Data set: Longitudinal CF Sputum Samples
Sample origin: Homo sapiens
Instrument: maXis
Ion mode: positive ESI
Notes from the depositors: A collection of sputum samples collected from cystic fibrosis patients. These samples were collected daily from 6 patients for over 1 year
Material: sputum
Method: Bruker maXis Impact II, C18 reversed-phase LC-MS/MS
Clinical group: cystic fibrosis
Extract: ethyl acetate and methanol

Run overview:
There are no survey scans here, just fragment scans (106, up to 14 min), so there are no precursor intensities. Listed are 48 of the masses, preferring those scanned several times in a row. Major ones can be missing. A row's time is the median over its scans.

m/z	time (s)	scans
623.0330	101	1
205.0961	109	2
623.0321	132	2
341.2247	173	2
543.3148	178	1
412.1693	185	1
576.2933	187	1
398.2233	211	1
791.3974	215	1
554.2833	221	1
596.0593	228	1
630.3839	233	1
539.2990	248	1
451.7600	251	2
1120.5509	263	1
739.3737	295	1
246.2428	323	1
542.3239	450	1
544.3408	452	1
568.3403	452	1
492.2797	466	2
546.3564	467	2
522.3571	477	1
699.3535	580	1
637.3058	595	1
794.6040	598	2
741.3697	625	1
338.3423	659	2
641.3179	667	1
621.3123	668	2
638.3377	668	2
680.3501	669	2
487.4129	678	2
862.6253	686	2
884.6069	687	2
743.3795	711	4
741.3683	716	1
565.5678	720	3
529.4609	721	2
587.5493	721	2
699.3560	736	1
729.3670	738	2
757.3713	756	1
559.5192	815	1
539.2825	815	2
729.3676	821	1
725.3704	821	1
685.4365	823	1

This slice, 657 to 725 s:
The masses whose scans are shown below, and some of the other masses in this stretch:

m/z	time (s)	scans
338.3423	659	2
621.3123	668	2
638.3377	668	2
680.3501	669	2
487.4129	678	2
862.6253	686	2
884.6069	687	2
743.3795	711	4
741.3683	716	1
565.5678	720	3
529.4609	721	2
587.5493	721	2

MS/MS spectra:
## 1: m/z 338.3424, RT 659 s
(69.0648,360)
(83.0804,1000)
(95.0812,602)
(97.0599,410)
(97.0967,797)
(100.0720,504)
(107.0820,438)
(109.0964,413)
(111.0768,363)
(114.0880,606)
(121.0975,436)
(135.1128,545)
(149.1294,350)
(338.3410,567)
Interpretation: The ion is C22H44NO+. This scan alone may not settle the call. Much of the strong signal is not assigned to this ion.

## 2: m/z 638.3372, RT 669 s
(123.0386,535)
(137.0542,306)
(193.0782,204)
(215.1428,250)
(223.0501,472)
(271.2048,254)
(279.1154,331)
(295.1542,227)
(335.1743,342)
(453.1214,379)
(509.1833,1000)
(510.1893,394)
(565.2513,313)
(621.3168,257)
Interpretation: Tentatively CC(C)(C)c1ccc(OP2OCC3(CO2)COP(=O)(Oc2ccc(C(C)(C)C)cc2C(C)(C)C)OC3)c(C(C)(C)C)c1 (C33H50O7P2, [M+NH4]+). This scan alone may not settle the call. Confidence 0.50.
Chance of each structure for C33H50O7P2 [M+NH4]+:
- CC(C)(C)c1ccc(OP2OCC3(CO2)COP(=O)(Oc2ccc(C(C)(C)C)cc2C(C)(C)C)OC3)c(C(C)(C)C)c1 (0.50)
- other (0.50)
Annotated peaks:
- 215.1428 = C15H19O+
- 271.2048 = C19H27O+
- 453.1214 = C21H27O7P2+ (C12H27N lost)
- 509.1833 = C25H35O7P2+ (C8H19N lost)
- 565.2513 = C29H43O7P2+ (C4H11N lost)

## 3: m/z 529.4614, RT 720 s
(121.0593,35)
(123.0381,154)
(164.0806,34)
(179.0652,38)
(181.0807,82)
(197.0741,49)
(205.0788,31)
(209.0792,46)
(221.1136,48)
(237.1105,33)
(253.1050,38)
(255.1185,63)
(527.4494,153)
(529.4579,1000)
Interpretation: Ion formula probably C33H62NaO3+. This ion alone may not settle the call.

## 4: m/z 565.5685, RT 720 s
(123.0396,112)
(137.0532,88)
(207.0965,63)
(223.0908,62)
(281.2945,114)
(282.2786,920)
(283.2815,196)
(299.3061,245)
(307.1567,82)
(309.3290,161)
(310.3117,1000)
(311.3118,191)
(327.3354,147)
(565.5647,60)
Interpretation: Tentatively N-[2-(hexadecanoylamino)ethyl]octadecanamide, CCCCCCCCCCCCCCCCCC(=O)NCCNC(=O)CCCCCCCCCCCCCCC or a related isomer (C36H72N2O2, [M+H]+). This scan alone may not settle the call. Confidence 0.69.
Annotated peaks:
- 281.2945 = C18H37N2+
- 282.2786 = C18H36NO+
- 299.3061 = C18H39N2O+
- 310.3117 = C20H40NO+
- 327.3354 = C20H43N2O+
- 565.5647 = C36H73N2O2+ (precursor)

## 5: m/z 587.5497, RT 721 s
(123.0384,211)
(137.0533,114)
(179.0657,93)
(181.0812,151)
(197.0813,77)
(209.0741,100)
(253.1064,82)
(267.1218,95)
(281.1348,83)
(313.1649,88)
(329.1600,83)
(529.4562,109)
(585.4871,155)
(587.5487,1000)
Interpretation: Elutes with scan 4, and together they fit one molecule, C36H72N2O2, as [M+H]+ there and [M+Na]+ here. The ion is then C36H72N2NaO2+.

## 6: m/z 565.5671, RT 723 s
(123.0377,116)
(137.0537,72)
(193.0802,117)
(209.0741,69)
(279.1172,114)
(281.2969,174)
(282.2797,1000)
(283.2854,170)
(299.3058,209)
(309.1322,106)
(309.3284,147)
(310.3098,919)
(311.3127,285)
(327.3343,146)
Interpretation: Ion formula probably C36H73N2O2+. Confidence 0.56.
Chance of each structure for C36H72N2O2 [M+H]+:
- N-[2-(hexadecanoylamino)ethyl]octadecanamide, CCCCCCCCCCCCCCCCCC(=O)NCCNC(=O)CCCCCCCCCCCCCCC (0.23)
- N-[4-(hexadecanoylamino)butyl]hexadecanamide, CCCCCCCCCCCCCCCC(=O)NCCCCNC(=O)CCCCCCCCCCCCCCC (0.07)
- other (0.70)
Annotated peaks:
- 281.2969 = C18H37N2+
- 282.2797 = C18H36NO+
- 299.3058 = C18H39N2O+
- 309.3284 = C20H41N2+
- 310.3098 = C20H40NO+
- 327.3343 = C20H43N2O+

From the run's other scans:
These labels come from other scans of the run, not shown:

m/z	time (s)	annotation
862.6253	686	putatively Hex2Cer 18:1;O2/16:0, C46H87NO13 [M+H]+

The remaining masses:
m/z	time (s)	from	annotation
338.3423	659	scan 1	probably C22H44NO+ (the spectrum may be mixed)
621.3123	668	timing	probably [M+H]+ of the molecule that gives 638.3377 (C33H50O7P2), usually a lab contaminant
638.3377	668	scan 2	tentatively CC(C)(C)c1ccc(OP2OCC3(CO2)COP(=O)(Oc2ccc(C(C)(C)C)cc2C(C)(C)C)OC3)c(C(C)(C)C)c1, C33H50O7P2 [M+NH4]+, usually a lab contaminant
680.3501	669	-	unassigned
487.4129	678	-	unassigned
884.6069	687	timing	probably [M+Na]+ of the molecule that gives 862.6253 (putatively Hex2Cer 18:1;O2/16:0)
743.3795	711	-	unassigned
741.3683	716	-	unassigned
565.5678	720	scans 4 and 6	tentatively N-[2-(hexadecanoylamino)ethyl]octadecanamide or an isomer, C36H72N2O2 [M+H]+, usually a lab contaminant
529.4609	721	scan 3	tentatively C33H62NaO3+
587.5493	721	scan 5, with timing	probably [M+Na]+ of the molecule that gives 565.5678 (tentatively N-[2-(hexadecanoylamino)ethyl]octadecanamide or an isomer), usually a lab contaminant

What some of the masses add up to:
- At 668 s, 2 masses probably come from one molecule, tentatively CC(C)(C)c1ccc(OP2OCC3(CO2)COP(=O)(Oc2ccc(C(C)(C)C)cc2C(C)(C)C)OC3)c(C(C)(C)C)c1 (C33H50O7P2), usually a lab contaminant: 638.3377 [M+NH4]+ and 621.3123 [M+H]+.
- At 686 s, 2 masses probably come from one molecule, putatively Hex2Cer 18:1;O2/16:0 (C46H87NO13): 862.6253 [M+H]+ and 884.6069 [M+Na]+.
- At 720 s, 2 masses probably come from one molecule, tentatively N-[2-(hexadecanoylamino)ethyl]octadecanamide or an isomer (C36H72N2O2), usually a lab contaminant: 565.5678 [M+H]+ and 587.5493 [M+Na]+.